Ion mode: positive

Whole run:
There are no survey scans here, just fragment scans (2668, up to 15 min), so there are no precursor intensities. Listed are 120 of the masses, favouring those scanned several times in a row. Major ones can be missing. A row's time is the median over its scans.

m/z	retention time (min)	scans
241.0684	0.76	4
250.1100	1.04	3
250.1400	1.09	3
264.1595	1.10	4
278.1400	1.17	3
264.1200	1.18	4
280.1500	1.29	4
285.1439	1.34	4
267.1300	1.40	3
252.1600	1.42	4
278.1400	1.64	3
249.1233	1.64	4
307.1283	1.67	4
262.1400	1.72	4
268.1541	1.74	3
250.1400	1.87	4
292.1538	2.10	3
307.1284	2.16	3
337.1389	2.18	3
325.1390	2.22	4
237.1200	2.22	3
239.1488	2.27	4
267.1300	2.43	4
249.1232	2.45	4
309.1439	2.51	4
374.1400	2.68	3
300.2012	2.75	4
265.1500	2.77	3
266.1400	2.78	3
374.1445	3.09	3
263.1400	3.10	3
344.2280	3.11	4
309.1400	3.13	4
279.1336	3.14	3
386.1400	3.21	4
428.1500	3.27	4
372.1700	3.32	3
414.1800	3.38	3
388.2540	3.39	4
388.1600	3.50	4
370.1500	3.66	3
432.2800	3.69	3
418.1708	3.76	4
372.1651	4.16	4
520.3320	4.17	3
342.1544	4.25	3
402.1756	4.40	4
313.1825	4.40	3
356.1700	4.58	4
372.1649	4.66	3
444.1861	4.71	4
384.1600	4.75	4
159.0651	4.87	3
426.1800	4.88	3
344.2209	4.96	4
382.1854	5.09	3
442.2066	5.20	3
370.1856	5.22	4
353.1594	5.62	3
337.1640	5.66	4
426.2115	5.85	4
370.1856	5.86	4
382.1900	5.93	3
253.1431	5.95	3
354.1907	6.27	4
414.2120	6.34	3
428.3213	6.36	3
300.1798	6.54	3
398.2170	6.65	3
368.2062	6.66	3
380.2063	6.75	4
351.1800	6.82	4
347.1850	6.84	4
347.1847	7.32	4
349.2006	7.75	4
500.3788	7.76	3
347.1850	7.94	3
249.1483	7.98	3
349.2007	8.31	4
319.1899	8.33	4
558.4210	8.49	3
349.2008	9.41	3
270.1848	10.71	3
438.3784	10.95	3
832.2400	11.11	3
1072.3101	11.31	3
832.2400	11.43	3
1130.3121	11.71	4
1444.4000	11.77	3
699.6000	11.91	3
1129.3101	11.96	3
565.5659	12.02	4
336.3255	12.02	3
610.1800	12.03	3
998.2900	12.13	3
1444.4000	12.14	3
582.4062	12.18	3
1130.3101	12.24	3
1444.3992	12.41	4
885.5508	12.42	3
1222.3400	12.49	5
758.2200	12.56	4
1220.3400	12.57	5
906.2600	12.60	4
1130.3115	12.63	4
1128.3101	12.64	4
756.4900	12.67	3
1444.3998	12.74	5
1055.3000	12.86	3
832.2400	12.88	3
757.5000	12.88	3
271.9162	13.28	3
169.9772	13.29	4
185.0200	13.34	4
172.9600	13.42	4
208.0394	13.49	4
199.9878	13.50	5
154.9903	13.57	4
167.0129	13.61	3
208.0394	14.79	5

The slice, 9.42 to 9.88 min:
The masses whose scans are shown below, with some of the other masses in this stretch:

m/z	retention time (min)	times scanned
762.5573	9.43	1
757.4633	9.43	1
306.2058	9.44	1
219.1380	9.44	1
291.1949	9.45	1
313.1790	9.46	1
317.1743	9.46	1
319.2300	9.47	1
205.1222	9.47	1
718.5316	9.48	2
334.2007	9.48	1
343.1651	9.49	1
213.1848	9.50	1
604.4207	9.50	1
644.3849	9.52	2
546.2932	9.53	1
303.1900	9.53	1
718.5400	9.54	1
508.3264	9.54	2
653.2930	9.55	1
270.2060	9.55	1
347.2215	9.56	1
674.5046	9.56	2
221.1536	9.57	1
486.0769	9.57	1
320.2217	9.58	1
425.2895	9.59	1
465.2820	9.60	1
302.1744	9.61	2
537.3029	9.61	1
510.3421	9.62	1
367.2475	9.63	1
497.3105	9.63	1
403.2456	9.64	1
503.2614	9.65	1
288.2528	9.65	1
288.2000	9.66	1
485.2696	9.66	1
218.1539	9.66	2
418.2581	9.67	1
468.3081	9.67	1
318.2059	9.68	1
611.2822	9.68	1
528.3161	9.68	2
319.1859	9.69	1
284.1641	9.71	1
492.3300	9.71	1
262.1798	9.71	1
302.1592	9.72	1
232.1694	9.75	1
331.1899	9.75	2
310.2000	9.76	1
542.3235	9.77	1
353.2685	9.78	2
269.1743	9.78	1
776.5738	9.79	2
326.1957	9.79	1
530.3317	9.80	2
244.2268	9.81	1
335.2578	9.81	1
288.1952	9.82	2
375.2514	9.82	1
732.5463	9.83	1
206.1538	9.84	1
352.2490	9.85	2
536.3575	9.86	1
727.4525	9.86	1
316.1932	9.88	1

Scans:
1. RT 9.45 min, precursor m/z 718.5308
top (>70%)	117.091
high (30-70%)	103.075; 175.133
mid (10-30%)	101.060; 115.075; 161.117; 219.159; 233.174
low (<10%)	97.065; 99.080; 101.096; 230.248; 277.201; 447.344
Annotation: C35H76NO13+; most likely C35H72O13 as [M+NH4]+. No structure assigned. Confidence 0.90.
Annotated peaks:
- 277.201 C14H29O5+
- 233.174 C12H25O4+
- 230.248 C14H32NO+
- 219.159 C11H23O4+
- 175.133 C9H19O3+
- 161.117 C8H17O3+
- 117.091 C6H13O2+
- 115.075 C6H11O2+
- 103.075 C5H11O2+
- 101.096 C6H13O+
- 101.060 C5H9O2+
- 99.080 C6H11O+
- 97.065 C6H9O+
Chance of each structure for C35H72O13 [M+NH4]+:
- CC(O)COC(C)COC(C)COC(C)COC(C)COC(C)COC(C)COC(C)COC(C)COC(C)COC(C)COCCO (in silico), p=0.13
- CC(CO)OCC(C)OCC(C)OCC(C)OCC(C)OCC(C)OCC(C)OCC(C)OCC(C)OCC(C)OCC(C)OCCO (in silico), p=0.05
- not listed, p=0.82

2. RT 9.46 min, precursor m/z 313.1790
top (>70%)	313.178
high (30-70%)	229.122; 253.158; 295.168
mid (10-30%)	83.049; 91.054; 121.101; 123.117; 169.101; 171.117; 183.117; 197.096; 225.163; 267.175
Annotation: Composition C20H25O3+; not identified further. Confidence 1.00.
Annotated peaks:
- 313.178 C20H25O3+ (precursor)
- 295.168 C20H23O2+ loss of H2O
- 267.175 C19H23O+ loss of CH2O2
- 253.158 C18H21O+ loss of C2H4O2
- 229.122 C15H17O2+ loss of C5H8O
- 225.163 C17H21+ loss of C3H4O3
- 197.096 C14H13O+
- 183.117 C14H15+
- 171.117 C13H15+
- 169.101 C13H13+
- 123.117 C9H15+
- 121.101 C9H13+
- 91.054 C7H7+
- 83.049 C5H7O+

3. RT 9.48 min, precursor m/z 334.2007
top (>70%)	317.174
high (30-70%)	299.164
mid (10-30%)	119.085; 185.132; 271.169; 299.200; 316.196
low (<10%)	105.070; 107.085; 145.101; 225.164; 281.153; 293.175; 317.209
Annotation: C19H28NO4+; most likely C19H24O4 as [M+NH4]+. No structure assigned. Confidence 0.93.
Annotated peaks:
- 317.174 C19H25O4+ loss of NH3
- 299.164 C19H23O3+ loss of H2O + NH3
- 293.175 C17H25O4+ loss of C2H3N
- 281.153 C19H21O2+ loss of 2 H2O + NH3
- 271.169 C18H23O2+ loss of CH5NO2
- 225.164 C17H21+
- 185.132 C14H17+
- 119.085 C9H11+
- 107.085 C8H11+
- 105.070 C8H9+

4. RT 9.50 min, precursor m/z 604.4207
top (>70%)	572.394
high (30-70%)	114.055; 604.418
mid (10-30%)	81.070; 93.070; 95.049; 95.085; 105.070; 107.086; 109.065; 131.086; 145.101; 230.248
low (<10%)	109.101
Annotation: Composition C35H58NO7+; not identified further. Confidence 0.99.
Annotated peaks:
- 604.418 C35H58NO7+ (precursor)
- 572.394 C34H54NO6+ loss of CH4O
- 230.248 C14H32NO+
- 131.086 C10H11+
- 114.055 C5H8NO2+
- 109.101 C8H13+
- 109.065 C7H9O+
- 107.086 C8H11+
- 105.070 C8H9+
- 95.085 C7H11+
- 95.049 C6H7O+
- 93.070 C7H9+
- 81.070 C6H9+

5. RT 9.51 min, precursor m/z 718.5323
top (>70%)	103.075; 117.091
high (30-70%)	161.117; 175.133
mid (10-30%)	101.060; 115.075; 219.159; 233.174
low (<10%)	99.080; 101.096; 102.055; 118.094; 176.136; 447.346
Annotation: C35H76NO13+; most likely C35H72O13 as [M+NH4]+. No structure assigned. Confidence 0.90.
Annotated peaks:
- 233.174 C12H25O4+
- 219.159 C11H23O4+
- 175.133 C9H19O3+
- 161.117 C8H17O3+
- 117.091 C6H13O2+
- 115.075 C6H11O2+
- 103.075 C5H11O2+
- 101.096 C6H13O+
- 101.060 C5H9O2+
- 99.080 C6H11O+
Chance of each structure for C35H72O13 [M+NH4]+:
- CC(O)COC(C)COC(C)COC(C)COC(C)COC(C)COC(C)COC(C)COC(C)COC(C)COC(C)COCCO (in silico), p=0.13
- CC(CO)OCC(C)OCC(C)OCC(C)OCC(C)OCC(C)OCC(C)OCC(C)OCC(C)OCC(C)OCC(C)OCCO (in silico), p=0.05
- not listed, p=0.82

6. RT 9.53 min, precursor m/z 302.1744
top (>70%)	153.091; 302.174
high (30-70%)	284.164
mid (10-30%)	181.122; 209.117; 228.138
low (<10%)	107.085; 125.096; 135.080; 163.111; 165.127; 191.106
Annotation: Composition C18H24NO3+; not identified further. This scan alone may not settle the call. Confidence 0.97.
Annotated peaks:
- 302.174 C18H24NO3+ (precursor)
- 284.164 C18H22NO2+ loss of H2O
- 228.138 C15H18NO+ loss of C3H6O2
- 209.117 C12H17O3+ loss of C6H7N
- 191.106 C12H15O2+
- 181.122 C11H17O2+
- 165.127 C11H17O+
- 163.111 C11H15O+
- 153.091 C9H13O2+
- 135.080 C9H11O+
- 125.096 C8H13O+
- 107.085 C8H11+

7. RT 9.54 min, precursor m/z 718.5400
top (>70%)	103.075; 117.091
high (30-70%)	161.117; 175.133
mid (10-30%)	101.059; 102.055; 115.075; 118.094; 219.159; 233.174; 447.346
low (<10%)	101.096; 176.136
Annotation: Formula candidates: C46H72NO5+, score 0.59. Under C46H72NO5+: fragments: 447.346 C28H47O4+, 233.174 C12H25O4+, 219.159 C11H23O4+, 175.133 C9H19O3+, 161.117 C8H17O3+, 117.091 C6H13O2+, 115.075 C6H11O2+, 103.075 C5H11O2+, 101.096 C6H13O+, 101.059 C5H9O2+. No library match.

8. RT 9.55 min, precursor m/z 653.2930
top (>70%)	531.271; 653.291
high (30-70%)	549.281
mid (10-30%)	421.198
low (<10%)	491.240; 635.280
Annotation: C34H46NaO11+; most likely C34H46O11 as [M+Na]+. No structure assigned. Confidence 0.94.
Annotated peaks:
- 653.291 C34H46NaO11+ (precursor)
- 635.280 C34H44NaO10+ loss of H2O
- 549.281 C31H42NaO7+
- 531.271 C31H40NaO6+
- 491.240 C28H36NaO6+
- 421.198 C24H30NaO5+

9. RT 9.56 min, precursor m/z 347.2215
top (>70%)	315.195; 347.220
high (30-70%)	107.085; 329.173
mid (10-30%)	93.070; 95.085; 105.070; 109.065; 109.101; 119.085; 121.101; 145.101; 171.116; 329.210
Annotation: Composition C21H31O4+; not identified further. Confidence 1.00.
Annotated peaks:
- 347.220 C21H31O4+ (precursor)
- 329.210 C21H29O3+ loss of H2O
- 315.195 C20H27O3+ loss of CH4O
- 171.116 C13H15+
- 121.101 C9H13+
- 119.085 C9H11+
- 109.101 C8H13+
- 109.065 C7H9O+
- 107.085 C8H11+
- 105.070 C8H9+
- 95.085 C7H11+
- 93.070 C7H9+

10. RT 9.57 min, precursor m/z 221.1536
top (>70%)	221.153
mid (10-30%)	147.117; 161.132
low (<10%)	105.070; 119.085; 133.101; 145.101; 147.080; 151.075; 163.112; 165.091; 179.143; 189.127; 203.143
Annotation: Composition C14H21O2+; not identified further. Confidence 1.00.
Annotated peaks:
- 221.153 C14H21O2+ (precursor)
- 203.143 C14H19O+ loss of H2O
- 189.127 C13H17O+ loss of CH4O
- 179.143 C12H19O+ loss of C2H2O
- 165.091 C10H13O2+ loss of C4H8
- 163.112 C11H15O+ loss of C3H6O
- 161.132 C12H17+ loss of C2H4O2
- 151.075 C9H11O2+ loss of C5H10
- 147.117 C11H15+ loss of C3H6O2
- 147.080 C10H11O+ loss of C4H10O
- 133.101 C10H13+ loss of C4H8O2
- 119.085 C9H11+
- 105.070 C8H9+

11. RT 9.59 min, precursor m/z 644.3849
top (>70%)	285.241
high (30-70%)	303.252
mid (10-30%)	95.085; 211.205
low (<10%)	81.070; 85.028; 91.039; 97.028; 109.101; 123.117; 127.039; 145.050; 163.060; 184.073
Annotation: Best ion formula, uncertain: C29H58NO14+.
Annotated peaks:
- 303.252 C17H35O4+
- 285.241 C17H33O3+
- 211.205 C14H27O+
- 163.060 C6H11O5+
- 145.050 C6H9O4+
- 127.039 C6H7O3+
- 123.117 C9H15+
- 109.101 C8H13+
- 97.028 C5H5O2+
- 95.085 C7H11+
- 91.039 C3H7O3+
- 85.028 C4H5O2+
- 81.070 C6H9+

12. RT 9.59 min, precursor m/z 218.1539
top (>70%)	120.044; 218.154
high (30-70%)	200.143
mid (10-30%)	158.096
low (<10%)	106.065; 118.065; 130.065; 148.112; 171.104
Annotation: C14H20NO+; most likely C14H19NO as [M+H]+. No structure assigned. Confidence 0.75.
Annotated peaks:
- 218.154 C14H20NO+ (precursor)
- 200.143 C14H18N+ loss of H2O
- 158.096 C11H12N+ loss of C3H8O
- 148.112 C10H14N+ loss of C4H6O
- 130.065 C9H8N+ loss of C5H12O
- 120.044 C7H6NO+ loss of C7H14
- 118.065 C8H8N+
- 106.065 C7H8N+

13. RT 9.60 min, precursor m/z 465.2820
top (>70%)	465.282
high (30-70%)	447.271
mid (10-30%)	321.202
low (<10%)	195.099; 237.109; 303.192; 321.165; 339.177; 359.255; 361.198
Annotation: C24H42NaO7+; most likely C24H42O7 as [M+Na]+. No structure assigned. Confidence 0.97.
Annotated peaks:
- 465.282 C24H42NaO7+ (precursor)
- 447.271 C24H40NaO6+ loss of H2O
- 361.198 C19H30NaO5+
- 359.255 C21H36NaO3+
- 339.177 C16H28NaO6+
- 303.192 C17H28NaO3+
- 237.109 C11H18NaO4+
- 195.099 C9H16NaO3+

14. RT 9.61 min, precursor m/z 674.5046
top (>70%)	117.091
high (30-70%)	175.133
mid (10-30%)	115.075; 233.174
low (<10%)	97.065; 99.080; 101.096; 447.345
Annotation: [M+NH4]+ of C33H68O12, probably PPG (11), CC(O)COC(C)COC(C)COC(C)COC(C)COC(C)COC(C)COC(C)COC(C)COC(C)COC(C)CO. Confidence 0.70.
Annotated peaks:
- 233.174 C12H25O4+
- 175.133 C9H19O3+
- 117.091 C6H13O2+
- 115.075 C6H11O2+
- 101.096 C6H13O+
- 99.080 C6H11O+
- 97.065 C6H9O+
Chance of each structure for C33H68O12 [M+NH4]+:
- PPG (11), CC(O)COC(C)COC(C)COC(C)COC(C)COC(C)COC(C)COC(C)COC(C)COC(C)COC(C)CO, p=0.70
- not listed, p=0.30

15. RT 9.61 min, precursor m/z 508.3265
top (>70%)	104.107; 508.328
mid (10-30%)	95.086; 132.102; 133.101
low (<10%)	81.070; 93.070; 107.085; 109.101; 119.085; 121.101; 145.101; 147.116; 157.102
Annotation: Best ion formula, uncertain: C28H46NO7+. This scan alone may not settle the call. Confidence 0.90.
Annotated peaks:
- 508.328 C28H46NO7+ (precursor)
- 157.102 C12H13+
- 147.116 C11H15+
- 133.101 C10H13+
- 132.102 C6H14NO2+
- 121.101 C9H13+
- 119.085 C9H11+
- 109.101 C8H13+
- 107.085 C8H11+
- 104.107 C5H14NO+
- 95.086 C7H11+
- 93.070 C7H9+
- 81.070 C6H9+

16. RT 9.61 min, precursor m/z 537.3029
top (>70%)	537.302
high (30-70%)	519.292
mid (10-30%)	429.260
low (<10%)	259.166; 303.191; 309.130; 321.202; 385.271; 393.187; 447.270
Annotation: C27H46NaO9+; most likely C27H46O9 as [M+Na]+. No structure assigned. Confidence 0.99.
Annotated peaks:
- 537.302 C27H46NaO9+ (precursor)
- 519.292 C27H44NaO8+ loss of H2O
- 447.270 C24H40NaO6+ loss of C3H6O3
- 429.260 C24H38NaO5+
- 393.187 C19H30NaO7+
- 385.271 C23H38NaO3+
- 321.202 C17H30NaO4+
- 309.130 C14H22NaO6+
- 259.166 C15H24NaO2+

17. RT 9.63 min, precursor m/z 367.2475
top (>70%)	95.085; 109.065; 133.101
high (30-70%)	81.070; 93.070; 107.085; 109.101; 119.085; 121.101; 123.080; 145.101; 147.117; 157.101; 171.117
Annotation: C21H35O5+; most likely C21H34O5 as [M+H]+. No structure assigned. Confidence 0.77.
Annotated peaks:
- 171.117 C13H15+
- 157.101 C12H13+
- 147.117 C11H15+
- 133.101 C10H13+
- 123.080 C8H11O+
- 121.101 C9H13+
- 119.085 C9H11+
- 109.101 C8H13+
- 109.065 C7H9O+
- 107.085 C8H11+
- 95.085 C7H11+
- 93.070 C7H9+
- 81.070 C6H9+

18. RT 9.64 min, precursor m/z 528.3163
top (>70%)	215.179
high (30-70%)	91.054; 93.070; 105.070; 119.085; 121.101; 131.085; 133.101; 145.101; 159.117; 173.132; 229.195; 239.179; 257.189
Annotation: Best ion formula, uncertain: C27H46NO9+. Confidence 0.60.
Annotated peaks:
- 257.189 C18H25O+
- 239.179 C18H23+
- 229.195 C17H25+
- 215.179 C16H23+
- 173.132 C13H17+
- 159.117 C12H15+
- 133.101 C10H13+
- 131.085 C10H11+
- 121.101 C9H13+
- 119.085 C9H11+
- 105.070 C8H9+
- 93.070 C7H9+
- 91.054 C7H7+

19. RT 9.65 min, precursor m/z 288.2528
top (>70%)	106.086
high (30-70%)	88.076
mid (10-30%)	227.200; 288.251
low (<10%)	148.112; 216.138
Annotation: [M+H]+ of C16H33NO3: Lauryl diethanolamide, CCCCCCCCCCCC(=O)N(CCO)CCO, or an isomer much like it. Confidence 0.98. Likely class: Fatty Acyls.
Annotated peaks:
- 288.251 C16H34NO3+ (precursor)
- 227.200 C14H27O2+ loss of C2H7NO
- 148.112 C10H14N+
- 106.086 C4H12NO2+
- 88.076 C4H10NO+
Chance of each structure for C16H33NO3 [M+H]+:
- Lauryl diethanolamide, CCCCCCCCCCCC(=O)N(CCO)CCO, p=0.16
- not listed, p=0.84

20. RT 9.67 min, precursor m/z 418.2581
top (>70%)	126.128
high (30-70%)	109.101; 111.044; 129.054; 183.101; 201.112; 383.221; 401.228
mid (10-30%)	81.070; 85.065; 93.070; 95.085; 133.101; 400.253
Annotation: Composition C24H36NO5+; not identified further. Confidence 0.99.
Annotated peaks:
- 383.221 C24H31O4+ loss of H2O + NH3
- 201.112 C10H17O4+
- 183.101 C10H15O3+
- 133.101 C10H13+
- 129.054 C6H9O3+
- 111.044 C6H7O2+
- 109.101 C8H13+
- 95.085 C7H11+
- 93.070 C7H9+
- 85.065 C5H9O+
- 81.070 C6H9+

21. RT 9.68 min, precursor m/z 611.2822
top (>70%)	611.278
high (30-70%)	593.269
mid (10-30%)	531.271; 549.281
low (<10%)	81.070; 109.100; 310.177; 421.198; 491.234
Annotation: C32H44NaO10+; most likely C32H44O10 as [M+Na]+. No structure assigned. Confidence 0.96.
Annotated peaks:
- 611.278 C32H44NaO10+ (precursor)
- 593.269 C32H42NaO9+ loss of H2O
- 549.281 C31H42NaO7+ loss of CH2O3
- 531.271 C31H40NaO6+ loss of CH4O4
- 421.198 C24H30NaO5+
- 310.177 C17H26O5+•
- 109.100 C8H13+
- 81.070 C6H9+

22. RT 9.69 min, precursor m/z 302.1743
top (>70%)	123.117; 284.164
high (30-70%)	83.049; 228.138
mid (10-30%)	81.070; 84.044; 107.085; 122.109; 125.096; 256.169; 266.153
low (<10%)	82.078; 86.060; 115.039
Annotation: C18H24NO3+; most likely C18H23NO3 as [M+H]+. No structure assigned. Confidence 0.87.
Annotated peaks:
- 284.164 C18H22NO2+ loss of H2O
- 266.153 C18H20NO+ loss of 2 H2O
- 256.169 C17H22NO+ loss of CH2O2
- 228.138 C15H18NO+ loss of C3H6O2
- 125.096 C8H13O+
- 123.117 C9H15+
- 115.039 C5H7O3+
- 107.085 C8H11+
- 86.060 C4H8NO+
- 84.044 C4H6NO+
- 83.049 C5H7O+
- 81.070 C6H9+

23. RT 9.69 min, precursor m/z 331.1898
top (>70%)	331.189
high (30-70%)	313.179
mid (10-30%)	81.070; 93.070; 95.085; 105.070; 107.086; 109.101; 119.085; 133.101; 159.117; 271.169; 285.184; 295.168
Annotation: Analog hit: 3,8,12,16-tetramethyl-7,18-dioxatricyclo[13.3.0.06,8]octadeca-2,11,15-trien-17-one | CC1=CCCC2(C)OC2CCC(C)=CC2OC(=O)C(C)=C2CC1 | [M+H]+ | delta +13.9793 | +O -H2. Ion C20H27O4+, neutral C20H26O4. Treat the relationship as a lead only.
Annotated peaks:
- 331.189 C20H27O4+ (precursor)
- 313.179 C20H25O3+ loss of H2O
- 295.168 C20H23O2+ loss of 2 H2O
- 285.184 C19H25O2+ loss of CH2O2
- 271.169 C18H23O2+ loss of C2H4O2
- 159.117 C12H15+
- 133.101 C10H13+
- 119.085 C9H11+
- 109.101 C8H13+
- 107.086 C8H11+
- 105.070 C8H9+
- 95.085 C7H11+
- 93.070 C7H9+
- 81.070 C6H9+

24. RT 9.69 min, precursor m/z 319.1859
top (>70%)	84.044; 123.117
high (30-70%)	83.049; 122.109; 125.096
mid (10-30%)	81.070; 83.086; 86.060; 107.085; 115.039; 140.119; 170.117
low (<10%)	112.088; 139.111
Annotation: C14H27N2O6+; most likely C14H23NO6 as [M+NH4]+. No structure assigned. This ion alone may not settle the call. Confidence 0.85.
Annotated peaks:
- 170.117 C9H16NO2+
- 139.111 C9H15O+
- 125.096 C8H13O+
- 123.117 C9H15+
- 115.039 C5H7O3+
- 107.085 C8H11+
- 86.060 C4H8NO+
- 84.044 C4H6NO+
- 83.086 C6H11+
- 83.049 C5H7O+
- 81.070 C6H9+

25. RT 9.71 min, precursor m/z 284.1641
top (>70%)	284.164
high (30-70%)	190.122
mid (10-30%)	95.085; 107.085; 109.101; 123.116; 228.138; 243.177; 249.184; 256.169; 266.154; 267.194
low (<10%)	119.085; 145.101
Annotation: Composition C18H22NO2+; not identified further. Confidence 0.99.
Annotated peaks:
- 284.164 C18H22NO2+ (precursor)
- 266.154 C18H20NO+ loss of H2O
- 256.169 C17H22NO+ loss of CO
- 228.138 C15H18NO+ loss of C3H4O
- 190.122 C12H16NO+ loss of C6H6O
- 123.116 C9H15+
- 119.085 C9H11+
- 109.101 C8H13+
- 107.085 C8H11+
- 95.085 C7H11+

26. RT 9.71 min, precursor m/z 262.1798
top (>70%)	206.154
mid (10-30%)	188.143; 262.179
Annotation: Composition C16H24NO2+; not identified further. Confidence 0.99.
Annotated peaks:
- 262.179 C16H24NO2+ (precursor)
- 206.154 C13H20NO+ loss of C3H4O
- 188.143 C13H18N+ loss of C3H6O2

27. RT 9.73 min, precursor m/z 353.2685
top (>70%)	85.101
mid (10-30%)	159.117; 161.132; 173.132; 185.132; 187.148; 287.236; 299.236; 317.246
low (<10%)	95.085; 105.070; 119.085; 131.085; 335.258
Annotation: C21H37O4+; most likely C21H36O4 as [M+H]+. No structure assigned. Confidence 0.88.
Annotated peaks:
- 335.258 C21H35O3+ loss of H2O
- 317.246 C21H33O2+ loss of 2 H2O
- 299.236 C21H31O+ loss of 3 H2O
- 287.236 C20H31O+
- 187.148 C14H19+
- 185.132 C14H17+
- 173.132 C13H17+
- 161.132 C12H17+
- 159.117 C12H15+
- 131.085 C10H11+
- 119.085 C9H11+
- 105.070 C8H9+
- 95.085 C7H11+
- 85.101 C6H13+

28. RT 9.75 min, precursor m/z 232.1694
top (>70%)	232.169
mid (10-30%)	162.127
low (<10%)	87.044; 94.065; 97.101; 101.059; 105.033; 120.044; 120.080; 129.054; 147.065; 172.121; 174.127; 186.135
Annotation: Composition C15H22NO+; not identified further. Confidence 0.98.
Annotated peaks:
- 232.169 C15H22NO+ (precursor)
- 174.127 C12H16N+ loss of C3H6O
- 162.127 C11H16N+ loss of C4H6O
- 120.080 C8H10N+
- 120.044 C7H6NO+
- 105.033 C7H5O+
- 97.101 C7H13+
- 94.065 C6H8N+

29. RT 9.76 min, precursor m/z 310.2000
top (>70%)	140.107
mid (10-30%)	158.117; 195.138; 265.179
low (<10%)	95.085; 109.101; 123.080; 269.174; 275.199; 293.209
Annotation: Best ion formula, uncertain: C17H28NO4+. Confidence 0.76.
Annotated peaks:
- 269.174 C15H25O4+ loss of C2H3N
- 265.179 C16H25O3+ loss of CH3NO
- 195.138 C12H19O2+
- 158.117 C8H16NO2+
- 140.107 C8H14NO+
- 123.080 C8H11O+
- 109.101 C8H13+
- 95.085 C7H11+

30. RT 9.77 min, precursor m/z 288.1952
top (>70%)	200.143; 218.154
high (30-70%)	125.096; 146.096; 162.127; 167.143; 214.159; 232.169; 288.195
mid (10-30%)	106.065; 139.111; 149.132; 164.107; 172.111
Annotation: Composition C18H26NO2+; not identified further. Confidence 0.99.
Annotated peaks:
- 288.195 C18H26NO2+ (precursor)
- 232.169 C15H22NO+ loss of C3H4O
- 218.154 C14H20NO+ loss of C4H6O
- 214.159 C15H20N+ loss of C3H6O2
- 200.143 C14H18N+ loss of C4H8O2
- 172.111 C12H14N+
- 167.143 C11H19O+
- 164.107 C10H14NO+
- 162.127 C11H16N+
- 149.132 C11H17+
- 146.096 C10H12N+
- 139.111 C9H15O+
- 125.096 C8H13O+
- 106.065 C7H8N+

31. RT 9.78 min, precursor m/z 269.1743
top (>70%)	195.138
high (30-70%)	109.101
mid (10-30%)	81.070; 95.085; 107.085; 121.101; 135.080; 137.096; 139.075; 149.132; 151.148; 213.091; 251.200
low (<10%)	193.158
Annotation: Composition C15H25O4+; not identified further. Confidence 0.99.
Annotated peaks:
- 195.138 C12H19O2+ loss of C3H6O2
- 193.158 C13H21O+ loss of C2H4O3
- 151.148 C11H19+
- 149.132 C11H17+
- 139.075 C8H11O2+
- 137.096 C9H13O+
- 135.080 C9H11O+
- 121.101 C9H13+
- 109.101 C8H13+
- 107.085 C8H11+
- 95.085 C7H11+
- 81.070 C6H9+

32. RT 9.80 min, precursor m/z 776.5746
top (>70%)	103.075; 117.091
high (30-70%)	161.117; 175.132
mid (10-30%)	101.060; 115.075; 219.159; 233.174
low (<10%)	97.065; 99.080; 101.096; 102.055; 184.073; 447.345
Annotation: C38H82NO14+; most likely C38H78O14 as [M+NH4]+. No structure assigned. Confidence 0.78.
Annotated peaks:
- 233.174 C12H25O4+
- 219.159 C11H23O4+
- 175.132 C9H19O3+
- 161.117 C8H17O3+
- 117.091 C6H13O2+
- 115.075 C6H11O2+
- 103.075 C5H11O2+
- 101.096 C6H13O+
- 101.060 C5H9O2+
- 99.080 C6H11O+
- 97.065 C6H9O+
Chance of each structure for C38H78O14 [M+NH4]+:
- CCOCC(O)COC(C)COC(C)COC(C)COC(C)COC(C)COC(C)COC(C)COC(C)COC(C)COC(C)COC(C)CO, p=0.13
- CC(O)COC(C)COC(C)COC(C)COC(C)COC(C)COC(C)COC(C)COC(C)COC(C)COC(C)COC(C)COCCO (in silico), p=0.08
- CC(CO)OCC(C)OCC(C)OCC(C)OCC(C)OCC(C)OCC(C)OCC(C)OCC(C)OCC(C)OCC(C)OCC(C)OCCO (in silico), p=0.06
- not listed, p=0.73

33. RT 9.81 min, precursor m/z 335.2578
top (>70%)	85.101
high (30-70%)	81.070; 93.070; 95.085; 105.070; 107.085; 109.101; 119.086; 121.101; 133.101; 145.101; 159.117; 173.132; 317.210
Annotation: Comes out with scan 27, and together they fit one molecule, C21H36O4, as [M+H]+ there and [M+H-H2O]+ here. That would make the ion C21H35O3+.
Annotated peaks:
- 173.132 C13H17+
- 159.117 C12H15+
- 133.101 C10H13+
- 121.101 C9H13+
- 119.086 C9H11+
- 109.101 C8H13+
- 107.085 C8H11+
- 105.070 C8H9+
- 95.085 C7H11+
- 93.070 C7H9+
- 85.101 C6H13+
- 81.070 C6H9+

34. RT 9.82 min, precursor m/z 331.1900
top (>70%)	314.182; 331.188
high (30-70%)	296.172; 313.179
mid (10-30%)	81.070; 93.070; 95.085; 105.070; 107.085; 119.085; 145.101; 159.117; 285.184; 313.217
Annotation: Composition C20H27O4+; not identified further. Confidence 0.99.
Annotated peaks:
- 331.188 C20H27O4+ (precursor)
- 313.179 C20H25O3+ loss of H2O
- 285.184 C19H25O2+ loss of CH2O2
- 159.117 C12H15+
- 119.085 C9H11+
- 107.085 C8H11+
- 105.070 C8H9+
- 95.085 C7H11+
- 93.070 C7H9+
- 81.070 C6H9+

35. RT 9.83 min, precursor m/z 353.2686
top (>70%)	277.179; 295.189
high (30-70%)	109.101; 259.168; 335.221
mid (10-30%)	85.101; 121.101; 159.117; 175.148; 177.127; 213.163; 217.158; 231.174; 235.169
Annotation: C21H37O4+; most likely C21H36O4 as [M+H]+. No structure assigned. This scan alone may not settle the call. Confidence 0.91.
Annotated peaks:
- 295.189 C17H27O4+ loss of C4H10
- 235.169 C15H23O2+
- 177.127 C12H17O+
- 175.148 C13H19+
- 159.117 C12H15+
- 121.101 C9H13+
- 109.101 C8H13+
- 85.101 C6H13+

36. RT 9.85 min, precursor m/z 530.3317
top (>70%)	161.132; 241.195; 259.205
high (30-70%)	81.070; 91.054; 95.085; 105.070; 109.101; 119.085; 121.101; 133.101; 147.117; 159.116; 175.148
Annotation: C27H48NO9+; most likely C27H44O9 as [M+NH4]+. No structure assigned. Confidence 0.97.
Annotated peaks:
- 259.205 C18H27O+
- 241.195 C18H25+
- 175.148 C13H19+
- 161.132 C12H17+
- 159.116 C12H15+
- 147.117 C11H15+
- 133.101 C10H13+
- 121.101 C9H13+
- 119.085 C9H11+
- 109.101 C8H13+
- 105.070 C8H9+
- 95.085 C7H11+
- 91.054 C7H7+
- 81.070 C6H9+

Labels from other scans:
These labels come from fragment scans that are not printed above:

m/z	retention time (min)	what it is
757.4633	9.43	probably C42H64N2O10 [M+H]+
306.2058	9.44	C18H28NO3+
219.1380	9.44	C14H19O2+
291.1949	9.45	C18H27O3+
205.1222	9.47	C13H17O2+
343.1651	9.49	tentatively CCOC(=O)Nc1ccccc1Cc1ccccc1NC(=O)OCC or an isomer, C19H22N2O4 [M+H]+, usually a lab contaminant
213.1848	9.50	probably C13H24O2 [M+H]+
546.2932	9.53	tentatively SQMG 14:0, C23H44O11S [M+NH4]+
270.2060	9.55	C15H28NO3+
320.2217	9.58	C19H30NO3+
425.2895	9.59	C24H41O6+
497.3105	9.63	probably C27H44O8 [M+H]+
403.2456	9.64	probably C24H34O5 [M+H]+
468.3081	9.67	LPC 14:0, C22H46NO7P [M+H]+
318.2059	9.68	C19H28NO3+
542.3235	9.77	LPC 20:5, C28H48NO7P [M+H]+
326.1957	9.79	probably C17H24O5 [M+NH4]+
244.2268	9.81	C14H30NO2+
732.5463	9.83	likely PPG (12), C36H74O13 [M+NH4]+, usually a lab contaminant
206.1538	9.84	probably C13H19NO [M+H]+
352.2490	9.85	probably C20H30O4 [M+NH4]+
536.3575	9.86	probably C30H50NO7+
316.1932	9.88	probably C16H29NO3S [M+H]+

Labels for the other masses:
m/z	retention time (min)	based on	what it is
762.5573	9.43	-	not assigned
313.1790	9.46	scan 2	C20H25O3+
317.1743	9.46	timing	probably [M+H]+ of the molecule that gives 334.2007 (C19H24O4)
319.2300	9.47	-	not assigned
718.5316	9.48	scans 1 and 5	probably C35H72O13 [M+NH4]+
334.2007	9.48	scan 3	probably C19H24O4 [M+NH4]+
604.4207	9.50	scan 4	C35H58NO7+
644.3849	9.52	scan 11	tentatively C29H58NO14+
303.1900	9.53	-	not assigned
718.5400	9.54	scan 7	not assigned
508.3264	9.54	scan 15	tentatively C28H46NO7+
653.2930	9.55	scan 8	probably C34H46O11 [M+Na]+
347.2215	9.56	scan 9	C21H31O4+
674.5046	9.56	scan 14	likely PPG (11), C33H68O12 [M+NH4]+, usually a lab contaminant
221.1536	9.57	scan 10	C14H21O2+
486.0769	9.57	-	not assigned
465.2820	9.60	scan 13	probably C24H42O7 [M+Na]+
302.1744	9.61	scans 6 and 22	probably C18H23NO3 [M+H]+
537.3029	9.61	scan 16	probably C27H46O9 [M+Na]+
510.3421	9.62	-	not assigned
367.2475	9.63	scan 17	probably C21H34O5 [M+H]+
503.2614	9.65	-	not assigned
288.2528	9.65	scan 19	Lauryl diethanolamide or an isomer, C16H33NO3 [M+H]+, usually a lab contaminant
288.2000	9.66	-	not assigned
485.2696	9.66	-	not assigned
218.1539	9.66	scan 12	probably C14H19NO [M+H]+
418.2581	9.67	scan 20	C24H36NO5+
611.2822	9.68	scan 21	probably C32H44O10 [M+Na]+
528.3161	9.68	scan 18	tentatively C27H46NO9+
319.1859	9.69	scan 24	probably C14H23NO6 [M+NH4]+
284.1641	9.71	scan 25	C18H22NO2+
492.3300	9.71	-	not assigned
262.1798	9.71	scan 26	C16H24NO2+
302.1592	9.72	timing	probably [M+H]+ of the molecule that gives 319.1859 (C14H23NO6)
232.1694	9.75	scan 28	C15H22NO+
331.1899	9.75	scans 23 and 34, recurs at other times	probably C20H26O4 [M+H]+ (perhaps background, or a peak's tail)
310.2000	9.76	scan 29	tentatively C17H28NO4+
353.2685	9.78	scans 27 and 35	probably C21H36O4 [M+H]+
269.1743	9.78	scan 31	C15H25O4+
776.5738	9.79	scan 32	probably C38H78O14 [M+NH4]+
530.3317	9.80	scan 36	probably C27H44O9 [M+NH4]+
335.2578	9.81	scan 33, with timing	probably [M+H-H2O]+ of the molecule that gives 353.2685 (C21H36O4)
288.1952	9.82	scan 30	C18H26NO2+
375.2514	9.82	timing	probably [M+Na]+ of the molecule that gives 353.2685 (C21H36O4)
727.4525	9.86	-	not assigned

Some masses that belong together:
- At 9.48 min, 2 masses probably come from one molecule, C19H24O4: 334.2007 [M+NH4]+ and 317.1743 [M+H]+.
- At 9.69 min, 2 masses probably come from one molecule, C14H23NO6: 319.1859 [M+NH4]+ and 302.1592 [M+H]+.
- At 9.78 min, 3 masses probably come from one molecule, C21H36O4: 353.2685 [M+H]+, 375.2514 [M+Na]+ and 335.2578 [M+H-H2O]+.